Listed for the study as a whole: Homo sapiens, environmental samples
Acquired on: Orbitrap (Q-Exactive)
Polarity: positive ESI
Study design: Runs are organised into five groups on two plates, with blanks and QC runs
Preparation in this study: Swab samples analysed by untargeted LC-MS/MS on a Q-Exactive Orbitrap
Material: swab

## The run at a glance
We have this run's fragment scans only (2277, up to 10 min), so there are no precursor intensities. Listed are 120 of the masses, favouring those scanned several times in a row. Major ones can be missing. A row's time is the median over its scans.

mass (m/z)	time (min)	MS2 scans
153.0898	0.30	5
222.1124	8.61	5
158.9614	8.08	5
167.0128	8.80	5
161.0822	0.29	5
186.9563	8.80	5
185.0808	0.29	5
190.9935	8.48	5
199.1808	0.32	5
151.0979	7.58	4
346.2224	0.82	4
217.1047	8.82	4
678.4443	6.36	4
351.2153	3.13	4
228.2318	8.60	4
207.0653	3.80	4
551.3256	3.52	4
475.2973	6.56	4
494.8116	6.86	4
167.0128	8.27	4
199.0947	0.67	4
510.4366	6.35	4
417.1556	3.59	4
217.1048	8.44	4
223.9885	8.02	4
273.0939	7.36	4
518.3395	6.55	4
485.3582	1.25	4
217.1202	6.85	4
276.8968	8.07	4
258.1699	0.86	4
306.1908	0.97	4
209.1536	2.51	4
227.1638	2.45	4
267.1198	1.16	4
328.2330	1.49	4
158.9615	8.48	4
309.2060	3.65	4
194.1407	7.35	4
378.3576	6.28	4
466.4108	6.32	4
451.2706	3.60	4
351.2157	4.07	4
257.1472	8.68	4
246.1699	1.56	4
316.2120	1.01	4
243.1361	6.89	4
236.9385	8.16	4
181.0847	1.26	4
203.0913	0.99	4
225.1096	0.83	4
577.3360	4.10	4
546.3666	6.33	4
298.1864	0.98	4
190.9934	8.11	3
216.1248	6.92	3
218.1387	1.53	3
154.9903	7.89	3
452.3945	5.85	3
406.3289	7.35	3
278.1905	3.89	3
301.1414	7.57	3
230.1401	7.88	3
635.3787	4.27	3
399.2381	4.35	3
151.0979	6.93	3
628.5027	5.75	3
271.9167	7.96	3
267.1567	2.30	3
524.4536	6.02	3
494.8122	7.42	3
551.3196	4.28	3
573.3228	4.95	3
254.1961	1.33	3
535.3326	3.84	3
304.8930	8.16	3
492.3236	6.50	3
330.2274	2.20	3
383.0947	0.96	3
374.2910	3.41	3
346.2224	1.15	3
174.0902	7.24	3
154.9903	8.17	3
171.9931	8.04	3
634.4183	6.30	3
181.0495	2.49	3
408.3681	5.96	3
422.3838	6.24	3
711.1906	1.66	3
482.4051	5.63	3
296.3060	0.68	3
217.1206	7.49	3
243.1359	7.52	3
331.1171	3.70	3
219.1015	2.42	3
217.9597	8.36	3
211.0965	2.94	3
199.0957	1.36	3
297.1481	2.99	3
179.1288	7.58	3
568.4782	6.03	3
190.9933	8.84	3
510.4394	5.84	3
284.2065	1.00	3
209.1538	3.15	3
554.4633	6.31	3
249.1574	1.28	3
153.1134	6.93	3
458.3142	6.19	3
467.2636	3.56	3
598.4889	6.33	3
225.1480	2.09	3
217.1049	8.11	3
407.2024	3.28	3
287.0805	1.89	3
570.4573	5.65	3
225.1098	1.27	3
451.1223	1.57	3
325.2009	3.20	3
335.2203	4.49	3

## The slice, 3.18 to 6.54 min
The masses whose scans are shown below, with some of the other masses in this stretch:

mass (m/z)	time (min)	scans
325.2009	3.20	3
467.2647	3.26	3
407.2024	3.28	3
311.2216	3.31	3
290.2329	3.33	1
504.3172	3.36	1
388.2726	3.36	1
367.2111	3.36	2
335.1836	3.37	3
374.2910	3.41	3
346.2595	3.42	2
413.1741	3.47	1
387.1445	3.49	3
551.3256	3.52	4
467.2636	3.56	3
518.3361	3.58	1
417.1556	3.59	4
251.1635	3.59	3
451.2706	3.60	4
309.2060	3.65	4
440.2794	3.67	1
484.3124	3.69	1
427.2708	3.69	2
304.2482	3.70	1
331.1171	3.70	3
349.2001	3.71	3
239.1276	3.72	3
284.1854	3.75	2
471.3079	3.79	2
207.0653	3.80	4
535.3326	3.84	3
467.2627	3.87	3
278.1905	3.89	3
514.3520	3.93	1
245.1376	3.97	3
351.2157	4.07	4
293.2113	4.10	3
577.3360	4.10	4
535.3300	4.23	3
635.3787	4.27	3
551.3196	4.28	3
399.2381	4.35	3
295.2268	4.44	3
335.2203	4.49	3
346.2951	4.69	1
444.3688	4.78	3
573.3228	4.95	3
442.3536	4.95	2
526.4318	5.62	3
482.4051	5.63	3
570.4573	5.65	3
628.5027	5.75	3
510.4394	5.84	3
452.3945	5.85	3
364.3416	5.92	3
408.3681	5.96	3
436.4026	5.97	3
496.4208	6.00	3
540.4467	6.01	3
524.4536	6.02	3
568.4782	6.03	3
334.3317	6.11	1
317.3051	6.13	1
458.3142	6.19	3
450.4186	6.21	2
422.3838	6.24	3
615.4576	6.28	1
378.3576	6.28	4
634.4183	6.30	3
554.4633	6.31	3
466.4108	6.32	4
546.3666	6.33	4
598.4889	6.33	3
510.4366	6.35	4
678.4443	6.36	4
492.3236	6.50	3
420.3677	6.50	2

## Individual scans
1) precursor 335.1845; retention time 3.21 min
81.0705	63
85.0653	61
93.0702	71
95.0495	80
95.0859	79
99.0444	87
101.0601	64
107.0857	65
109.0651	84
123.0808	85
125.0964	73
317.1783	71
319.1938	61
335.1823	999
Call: Tentative composition C17H28NaO5+. A better scan would help confirm this.
Peaks: 81.0705 C6H9+ | 85.0653 C5H9O+ | 93.0702 C7H9+ | 95.0495 C6H7O+ | 95.0859 C7H11+ | 99.0444 C5H7O2+ | 101.0601 C5H9O2+ | 107.0857 C8H11+ | 109.0651 C7H9O+ | 335.1823 precursor

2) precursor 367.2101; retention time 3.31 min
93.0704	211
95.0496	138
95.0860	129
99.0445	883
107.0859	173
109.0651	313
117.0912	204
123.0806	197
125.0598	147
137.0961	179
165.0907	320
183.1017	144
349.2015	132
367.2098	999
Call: Losses from the precursor: H2O to 349.2015. Tentative formulas, best first: C20H31O6+ 0.77; C18H32NaO6+ 0.15. If C20H31O6+: fragments: 349.2015 C20H29O5+, 183.1017 C10H15O3+, 165.0907 C10H13O2+, 137.0961 C9H13O+, 125.0598 C7H9O2+, 117.0912 C6H13O2+, 109.0651 C7H9O+, 107.0859 C8H11+, 99.0445 C5H7O2+, 95.0860 C7H11+, 95.0496 C6H7O+, 93.0704 C7H9+.

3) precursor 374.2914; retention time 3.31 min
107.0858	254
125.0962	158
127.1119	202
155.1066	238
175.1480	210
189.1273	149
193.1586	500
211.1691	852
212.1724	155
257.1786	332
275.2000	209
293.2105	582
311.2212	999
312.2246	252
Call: Tentative composition C20H40NO5+. A better scan would help confirm this.
Peaks: 107.0858 C8H11+ | 127.1119 C8H15O+ | 155.1066 C9H15O2+ | 175.1480 C13H19+ | 189.1273 C13H17O+ | 193.1586 C13H21O+ | 211.1691 C13H23O2+ (C7H17NO3 lost) | 275.2000 C18H27O2+ | 293.2105 C18H29O3+ | 311.2212 C18H31O4+

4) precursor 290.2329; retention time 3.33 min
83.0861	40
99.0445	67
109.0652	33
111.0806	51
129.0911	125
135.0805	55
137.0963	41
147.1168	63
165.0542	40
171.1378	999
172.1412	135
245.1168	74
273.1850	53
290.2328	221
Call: By mass alone: 129.0911 C7H13O2+. Tentative formulas, best first: C15H32NO4+ 0.44.

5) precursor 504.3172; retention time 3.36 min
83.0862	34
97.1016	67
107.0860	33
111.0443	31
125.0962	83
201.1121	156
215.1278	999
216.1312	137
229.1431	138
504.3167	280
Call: Tentative formulas, best first: C25H46NO9+ 0.68. If right, neutral C25H42O9, [M+NH4]+. If C25H46NO9+: peaks explained: 229.1431 C12H21O4+, 215.1278 C11H19O4+, 201.1121 C10H17O4+, 97.1016 C7H13+. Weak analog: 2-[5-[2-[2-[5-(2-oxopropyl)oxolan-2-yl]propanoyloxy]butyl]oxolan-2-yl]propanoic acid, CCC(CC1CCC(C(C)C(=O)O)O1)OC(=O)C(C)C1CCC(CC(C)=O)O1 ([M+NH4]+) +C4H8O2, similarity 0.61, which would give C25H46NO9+.

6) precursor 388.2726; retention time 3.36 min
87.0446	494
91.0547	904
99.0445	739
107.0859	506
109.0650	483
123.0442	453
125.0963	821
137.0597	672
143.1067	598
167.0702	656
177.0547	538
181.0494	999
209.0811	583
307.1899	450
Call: By mass alone: 143.1067 C8H15O2+, 123.0442 C7H7O2+, 109.0650 C7H9O+, 107.0859 C8H11+, 99.0445 C5H7O2+, 91.0547 C7H7+, 87.0446 C4H7O2+. Often a marker: 91.0547 (benzyl or tropylium); isomers are possible.

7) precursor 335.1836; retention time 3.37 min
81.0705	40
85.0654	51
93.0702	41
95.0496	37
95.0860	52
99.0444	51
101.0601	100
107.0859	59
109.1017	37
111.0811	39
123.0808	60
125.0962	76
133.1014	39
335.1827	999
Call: Tentative composition C17H28NaO5+. A better scan would help confirm this.
Peaks: 81.0705 C6H9+ | 85.0654 C5H9O+ | 93.0702 C7H9+ | 95.0496 C6H7O+ | 95.0860 C7H11+ | 99.0444 C5H7O2+ | 101.0601 C5H9O2+ | 107.0859 C8H11+ | 109.1017 C8H13+ | 111.0811 C7H11O+ | 133.1014 C10H13+ | 335.1827 precursor

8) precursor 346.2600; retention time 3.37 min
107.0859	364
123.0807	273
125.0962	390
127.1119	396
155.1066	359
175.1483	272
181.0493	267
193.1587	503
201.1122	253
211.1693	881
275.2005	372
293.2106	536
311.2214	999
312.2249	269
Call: Likely formula C18H32O5 ([M+NH4]+, ion C18H36NO5+).
Peaks: 107.0859 C8H11+ | 127.1119 C8H15O+ | 155.1066 C9H15O2+ (C9H21NO3 lost) | 175.1483 C13H19+ | 201.1122 C10H17O4+ (C8H19NO lost) | 211.1693 C13H23O2+ (C5H13NO3 lost) | 275.2005 C18H27O2+ | 293.2106 C18H29O3+ (2 H2O + NH3 lost) | 311.2214 C18H31O4+ (H2O + NH3 lost)

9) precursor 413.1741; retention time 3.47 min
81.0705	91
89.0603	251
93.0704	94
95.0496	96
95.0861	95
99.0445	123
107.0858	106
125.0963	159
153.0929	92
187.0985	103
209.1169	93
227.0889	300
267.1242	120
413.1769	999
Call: By mass alone: 107.0858 C8H11+, 99.0445 C5H7O2+, 95.0861 C7H11+, 95.0496 C6H7O+, 93.0704 C7H9+, 89.0603 C4H9O2+, 81.0705 C6H9+. Often a marker: 89.0603 (polyethylene glycol unit); isomers are possible.

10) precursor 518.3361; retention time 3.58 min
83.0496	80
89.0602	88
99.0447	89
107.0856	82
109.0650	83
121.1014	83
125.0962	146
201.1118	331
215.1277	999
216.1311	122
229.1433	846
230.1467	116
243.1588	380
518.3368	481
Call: By mass alone: 121.1014 C9H13+, 109.0650 C7H9O+, 107.0856 C8H11+, 99.0447 C5H7O2+, 89.0602 C4H9O2+, 83.0496 C5H7O+.

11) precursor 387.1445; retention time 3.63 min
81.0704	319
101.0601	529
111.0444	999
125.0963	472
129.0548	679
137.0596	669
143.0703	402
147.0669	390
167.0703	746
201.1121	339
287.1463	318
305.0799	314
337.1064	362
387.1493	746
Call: Tentative formulas, best first: C21H23O7+ 0.65; C22H19N4O3+ 0.13. If right, neutral C21H22O7, [M+H]+. If C21H23O7+: assigned product ions: 337.1064 C20H17O5+, 305.0799 C19H13O4+, 201.1121 C10H17O4+, 167.0703 C9H11O3+, 143.0703 C7H11O3+, 137.0596 C8H9O2+, 129.0548 C6H9O3+, 111.0444 C6H7O2+, 101.0601 C5H9O2+, 81.0704 C6H9+.

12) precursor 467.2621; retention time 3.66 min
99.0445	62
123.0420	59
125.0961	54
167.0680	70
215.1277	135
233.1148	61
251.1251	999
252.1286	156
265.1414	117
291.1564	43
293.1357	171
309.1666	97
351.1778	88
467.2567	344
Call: Tentative composition C25H39O8+. A better scan would help confirm this. Much of the strong signal is not assigned to this ion.

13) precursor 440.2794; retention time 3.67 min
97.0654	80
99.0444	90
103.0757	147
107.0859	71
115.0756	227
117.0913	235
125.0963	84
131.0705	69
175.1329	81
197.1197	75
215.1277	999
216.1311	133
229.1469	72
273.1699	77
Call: Tentative formulas, best first: C27H38NO4+ 0.87. If right, neutral C27H37NO4, [M+H]+. If C27H38NO4+: fragment formulas: 215.1277 C11H19O4+, 175.1329 C9H19O3+, 131.0705 C6H11O3+, 117.0913 C6H13O2+, 115.0756 C6H11O2+, 107.0859 C8H11+, 103.0757 C5H11O2+, 99.0444 C5H7O2+, 97.0654 C6H9O+.

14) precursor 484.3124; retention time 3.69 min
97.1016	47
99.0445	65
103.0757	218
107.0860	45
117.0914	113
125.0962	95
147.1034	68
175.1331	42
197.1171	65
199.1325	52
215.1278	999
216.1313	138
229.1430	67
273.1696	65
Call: By mass alone: 117.0914 C6H13O2+, 103.0757 C5H11O2+, 99.0445 C5H7O2+.

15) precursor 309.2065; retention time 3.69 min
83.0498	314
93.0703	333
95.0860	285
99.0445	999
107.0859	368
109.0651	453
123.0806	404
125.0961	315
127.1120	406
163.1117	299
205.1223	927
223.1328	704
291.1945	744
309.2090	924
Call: By mass alone: 127.1120 C8H15O+, 109.0651 C7H9O+, 107.0859 C8H11+, 99.0445 C5H7O2+, 95.0860 C7H11+, 93.0703 C7H9+, 83.0498 C5H7O+.

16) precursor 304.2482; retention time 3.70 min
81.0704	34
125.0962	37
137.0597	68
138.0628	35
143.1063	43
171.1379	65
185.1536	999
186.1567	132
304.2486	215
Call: Likely formula C16H30O4 ([M+NH4]+, ion C16H34NO4+).
Peaks: 137.0597 C8H9O2+ | 143.1063 C8H15O2+ (C8H19NO2 lost) | 171.1379 C10H19O2+ (C6H15NO2 lost) | 185.1536 C11H21O2+ (C5H13NO2 lost) | 304.2486 precursor

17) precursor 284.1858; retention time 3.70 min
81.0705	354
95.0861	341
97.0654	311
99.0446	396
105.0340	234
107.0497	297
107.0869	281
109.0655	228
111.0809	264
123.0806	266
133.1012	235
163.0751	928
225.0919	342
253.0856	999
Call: Composition C15H26NO4+; not identified further. A better scan would help confirm this.

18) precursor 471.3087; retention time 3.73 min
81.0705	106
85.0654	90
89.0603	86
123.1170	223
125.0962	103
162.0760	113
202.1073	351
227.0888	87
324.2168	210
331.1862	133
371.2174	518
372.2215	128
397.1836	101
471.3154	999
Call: By mass alone: 123.1170 C9H15+, 89.0603 C4H9O2+, 85.0654 C5H9O+, 81.0705 C6H9+. Often a marker: 89.0603 (polyethylene glycol unit); isomers are possible.

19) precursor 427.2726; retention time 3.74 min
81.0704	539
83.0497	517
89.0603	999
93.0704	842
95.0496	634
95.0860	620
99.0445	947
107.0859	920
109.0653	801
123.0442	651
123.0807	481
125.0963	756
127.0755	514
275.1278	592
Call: By mass alone: 127.0755 C7H11O2+, 123.0442 C7H7O2+, 109.0653 C7H9O+, 107.0859 C8H11+, 99.0445 C5H7O2+, 95.0860 C7H11+, 95.0496 C6H7O+, 93.0704 C7H9+, 89.0603 C4H9O2+, 83.0497 C5H7O+, 81.0704 C6H9+. Often a marker: 89.0603 (polyethylene glycol unit); isomers are possible.

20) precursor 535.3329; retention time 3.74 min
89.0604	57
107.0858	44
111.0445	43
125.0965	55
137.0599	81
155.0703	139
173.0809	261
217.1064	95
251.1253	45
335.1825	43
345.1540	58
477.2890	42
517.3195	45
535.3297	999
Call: By mass alone: 111.0445 C6H7O2+, 107.0858 C8H11+, 89.0604 C4H9O2+. Often a marker: 89.0604 (polyethylene glycol unit); isomers are possible. Tentative formulas, best first: C24H47N4O9+ 0.14.

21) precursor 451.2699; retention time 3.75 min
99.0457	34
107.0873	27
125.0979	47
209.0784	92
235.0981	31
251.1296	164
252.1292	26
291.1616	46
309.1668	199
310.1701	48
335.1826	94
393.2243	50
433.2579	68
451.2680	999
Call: No annotation.

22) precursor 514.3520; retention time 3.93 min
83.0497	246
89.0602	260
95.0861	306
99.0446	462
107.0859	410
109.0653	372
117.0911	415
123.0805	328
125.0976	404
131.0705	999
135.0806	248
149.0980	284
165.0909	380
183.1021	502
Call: Tentative composition C31H48NO5+.
Peaks: 83.0497 C5H7O+ | 95.0861 C7H11+ | 99.0446 C5H7O2+ | 107.0859 C8H11+ | 109.0653 C7H9O+ | 117.0911 C6H13O2+ | 131.0705 C6H11O3+ | 135.0806 C9H11O+ | 165.0909 C10H13O2+ | 183.1021 C10H15O3+

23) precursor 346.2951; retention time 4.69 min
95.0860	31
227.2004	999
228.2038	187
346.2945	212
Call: Tentative composition C19H40NO4+. This spectrum alone may not be enough to confirm it.
Peaks: 227.2004 C14H27O2+ (C5H13NO2 lost) | 346.2945 precursor

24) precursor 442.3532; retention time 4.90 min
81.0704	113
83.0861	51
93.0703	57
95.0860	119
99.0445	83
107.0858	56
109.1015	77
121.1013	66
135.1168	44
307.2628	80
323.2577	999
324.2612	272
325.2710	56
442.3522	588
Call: Tentative formulas, best first: C25H48NO5+ 0.74. If C25H48NO5+: assigned ions: 323.2577 C20H35O3+, 307.2628 C20H35O2+, 135.1168 C10H15+, 121.1013 C9H13+, 109.1015 C8H13+, 107.0858 C8H11+, 99.0445 C5H7O2+, 95.0860 C7H11+, 93.0703 C7H9+, 83.0861 C6H11+, 81.0704 C6H9+.

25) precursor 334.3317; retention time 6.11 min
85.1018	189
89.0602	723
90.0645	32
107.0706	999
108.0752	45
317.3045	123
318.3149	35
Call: [M+NH4]+ of C19H40O3; a weak lead is 2-(2-pentadecoxyethoxy)ethanol, CCCCCCCCCCCCCCCOCCOCCO or something close to it.
Possible structures for C19H40O3 [M+NH4]+ (probability): 2-(2-pentadecoxyethoxy)ethanol, CCCCCCCCCCCCCCCOCCOCCO (30%) | CC(C)CCCCCCCCCCCCOCCOCCO (in silico) (6%) | 2-[2-(3,7,11-trimethyldodecoxy)ethoxy]ethanol, CC(C)CCCC(C)CCCC(C)CCOCCOCCO (3%) | not listed (61%)
Peaks: 85.1018 C6H13+ | 107.0706 C4H11O3+ | 317.3045 C19H41O3+ (NH3 lost)

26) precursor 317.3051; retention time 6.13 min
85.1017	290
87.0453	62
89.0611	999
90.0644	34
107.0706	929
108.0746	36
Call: Comes out with scan 25, and the two masses fit one molecule, C19H40O3, as [M+NH4]+ there and [M+H]+ here. The ion is then C19H41O3+.
Peaks: 85.1017 C6H13+ | 107.0706 C4H11O3+

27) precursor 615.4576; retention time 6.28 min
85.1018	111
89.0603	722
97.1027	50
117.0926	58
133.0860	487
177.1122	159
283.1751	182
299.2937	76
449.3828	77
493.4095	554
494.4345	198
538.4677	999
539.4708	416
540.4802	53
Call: By mass alone: 133.0860 C6H13O3+, 89.0603 C4H9O2+, 85.1018 C6H13+. Often a marker: 133.0860 (polyethylene glycol unit), 89.0603 (polyethylene glycol unit); isomers are possible.

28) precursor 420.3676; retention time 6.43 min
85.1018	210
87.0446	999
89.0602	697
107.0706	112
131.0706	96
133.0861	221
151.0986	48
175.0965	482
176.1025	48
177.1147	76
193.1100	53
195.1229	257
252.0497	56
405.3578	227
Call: Tentative composition C23H50NO5+. Another ion of the same compound would help confirm this.
Peaks: 85.1018 C6H13+ | 87.0446 C4H7O2+ | 107.0706 C4H11O3+ | 131.0706 C6H11O3+ | 175.0965 C8H15O4+ | 195.1229 C8H19O5+

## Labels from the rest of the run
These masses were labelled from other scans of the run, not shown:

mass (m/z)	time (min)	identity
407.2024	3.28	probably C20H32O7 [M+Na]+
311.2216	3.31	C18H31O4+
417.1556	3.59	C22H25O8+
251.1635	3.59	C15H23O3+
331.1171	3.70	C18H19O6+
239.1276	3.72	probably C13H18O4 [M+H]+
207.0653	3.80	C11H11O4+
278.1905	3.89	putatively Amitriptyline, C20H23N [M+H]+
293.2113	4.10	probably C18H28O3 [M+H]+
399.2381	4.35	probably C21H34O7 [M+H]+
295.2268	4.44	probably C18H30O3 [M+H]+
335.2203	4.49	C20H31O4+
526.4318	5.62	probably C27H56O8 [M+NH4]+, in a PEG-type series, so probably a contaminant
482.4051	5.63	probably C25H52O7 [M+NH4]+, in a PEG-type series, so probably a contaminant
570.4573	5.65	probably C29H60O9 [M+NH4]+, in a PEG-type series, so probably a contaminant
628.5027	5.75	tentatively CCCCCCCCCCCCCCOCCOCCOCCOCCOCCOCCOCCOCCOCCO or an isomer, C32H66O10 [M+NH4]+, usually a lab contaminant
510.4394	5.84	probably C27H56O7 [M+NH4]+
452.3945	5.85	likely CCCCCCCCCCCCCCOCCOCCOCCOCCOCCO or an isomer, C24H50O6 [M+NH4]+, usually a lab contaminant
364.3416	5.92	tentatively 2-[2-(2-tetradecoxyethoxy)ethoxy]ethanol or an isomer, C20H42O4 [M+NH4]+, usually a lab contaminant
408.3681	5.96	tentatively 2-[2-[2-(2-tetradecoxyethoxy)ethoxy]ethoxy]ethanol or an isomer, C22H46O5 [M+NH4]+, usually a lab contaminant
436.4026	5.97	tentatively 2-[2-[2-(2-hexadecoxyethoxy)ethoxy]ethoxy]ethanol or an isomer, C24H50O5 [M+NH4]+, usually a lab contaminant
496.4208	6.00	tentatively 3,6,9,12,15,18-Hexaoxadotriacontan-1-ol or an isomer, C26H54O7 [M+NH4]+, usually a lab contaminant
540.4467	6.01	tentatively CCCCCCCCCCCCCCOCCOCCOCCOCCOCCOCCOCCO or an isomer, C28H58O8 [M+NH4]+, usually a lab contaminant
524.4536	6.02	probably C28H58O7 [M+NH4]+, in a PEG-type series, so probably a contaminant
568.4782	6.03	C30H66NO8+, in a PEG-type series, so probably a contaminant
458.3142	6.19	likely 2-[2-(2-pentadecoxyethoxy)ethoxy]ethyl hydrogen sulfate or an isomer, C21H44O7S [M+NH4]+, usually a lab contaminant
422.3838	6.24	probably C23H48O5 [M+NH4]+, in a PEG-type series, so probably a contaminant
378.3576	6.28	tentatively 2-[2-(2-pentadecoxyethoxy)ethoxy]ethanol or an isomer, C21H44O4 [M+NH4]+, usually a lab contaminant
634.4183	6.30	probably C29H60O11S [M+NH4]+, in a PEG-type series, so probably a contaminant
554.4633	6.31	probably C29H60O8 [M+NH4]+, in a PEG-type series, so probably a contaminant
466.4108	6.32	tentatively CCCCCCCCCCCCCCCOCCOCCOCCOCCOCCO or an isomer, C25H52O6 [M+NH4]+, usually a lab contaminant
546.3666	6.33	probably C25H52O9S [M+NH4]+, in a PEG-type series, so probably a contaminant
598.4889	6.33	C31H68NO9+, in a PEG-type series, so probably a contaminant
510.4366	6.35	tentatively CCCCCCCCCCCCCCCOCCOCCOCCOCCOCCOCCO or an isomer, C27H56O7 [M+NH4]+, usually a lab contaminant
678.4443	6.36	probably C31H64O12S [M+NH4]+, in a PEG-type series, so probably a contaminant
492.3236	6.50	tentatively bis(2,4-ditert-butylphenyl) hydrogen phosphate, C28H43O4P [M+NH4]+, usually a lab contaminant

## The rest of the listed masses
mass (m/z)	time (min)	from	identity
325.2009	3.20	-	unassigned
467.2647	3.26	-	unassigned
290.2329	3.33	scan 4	unassigned
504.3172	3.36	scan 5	unassigned
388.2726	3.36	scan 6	unassigned
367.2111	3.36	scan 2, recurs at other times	unassigned (perhaps background, or a peak's tail)
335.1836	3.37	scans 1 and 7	tentatively C17H28NaO5+
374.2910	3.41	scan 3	tentatively C20H40NO5+
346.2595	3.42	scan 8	probably C18H32O5 [M+NH4]+
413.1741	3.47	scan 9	unassigned
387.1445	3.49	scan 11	unassigned
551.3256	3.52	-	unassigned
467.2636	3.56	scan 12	tentatively C25H39O8+ (the spectrum may be mixed)
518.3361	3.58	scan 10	unassigned
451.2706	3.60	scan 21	unassigned
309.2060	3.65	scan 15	unassigned
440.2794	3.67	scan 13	unassigned
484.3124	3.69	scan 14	unassigned
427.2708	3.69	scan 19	unassigned
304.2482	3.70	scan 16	probably C16H30O4 [M+NH4]+
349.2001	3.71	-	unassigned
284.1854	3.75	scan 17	probably C15H26NO4+
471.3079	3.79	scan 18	unassigned
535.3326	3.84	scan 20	unassigned
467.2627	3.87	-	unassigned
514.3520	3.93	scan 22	tentatively C31H48NO5+
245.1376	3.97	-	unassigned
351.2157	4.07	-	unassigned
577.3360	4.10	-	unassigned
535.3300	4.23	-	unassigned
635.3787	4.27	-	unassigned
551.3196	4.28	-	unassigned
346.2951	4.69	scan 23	tentatively C19H40NO4+
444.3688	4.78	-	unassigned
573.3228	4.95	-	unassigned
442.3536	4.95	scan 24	unassigned
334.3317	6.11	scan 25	tentatively 2-(2-pentadecoxyethoxy)ethanol or an isomer, C19H40O3 [M+NH4]+, usually a lab contaminant
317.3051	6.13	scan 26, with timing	probably [M+H]+ of the molecule that gives 334.3317 (tentatively 2-(2-pentadecoxyethoxy)ethanol or an isomer), usually a lab contaminant
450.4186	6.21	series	probably a PEG-type polymer or detergent, in a series with steps of C2H4O
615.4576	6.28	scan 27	unassigned
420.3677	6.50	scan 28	tentatively C23H50NO5+

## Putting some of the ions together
- At 6.11 min, 2 masses probably come from one molecule, tentatively 2-(2-pentadecoxyethoxy)ethanol or an isomer (C19H40O3), usually a lab contaminant: 334.3317 [M+NH4]+ and 317.3051 [M+H]+.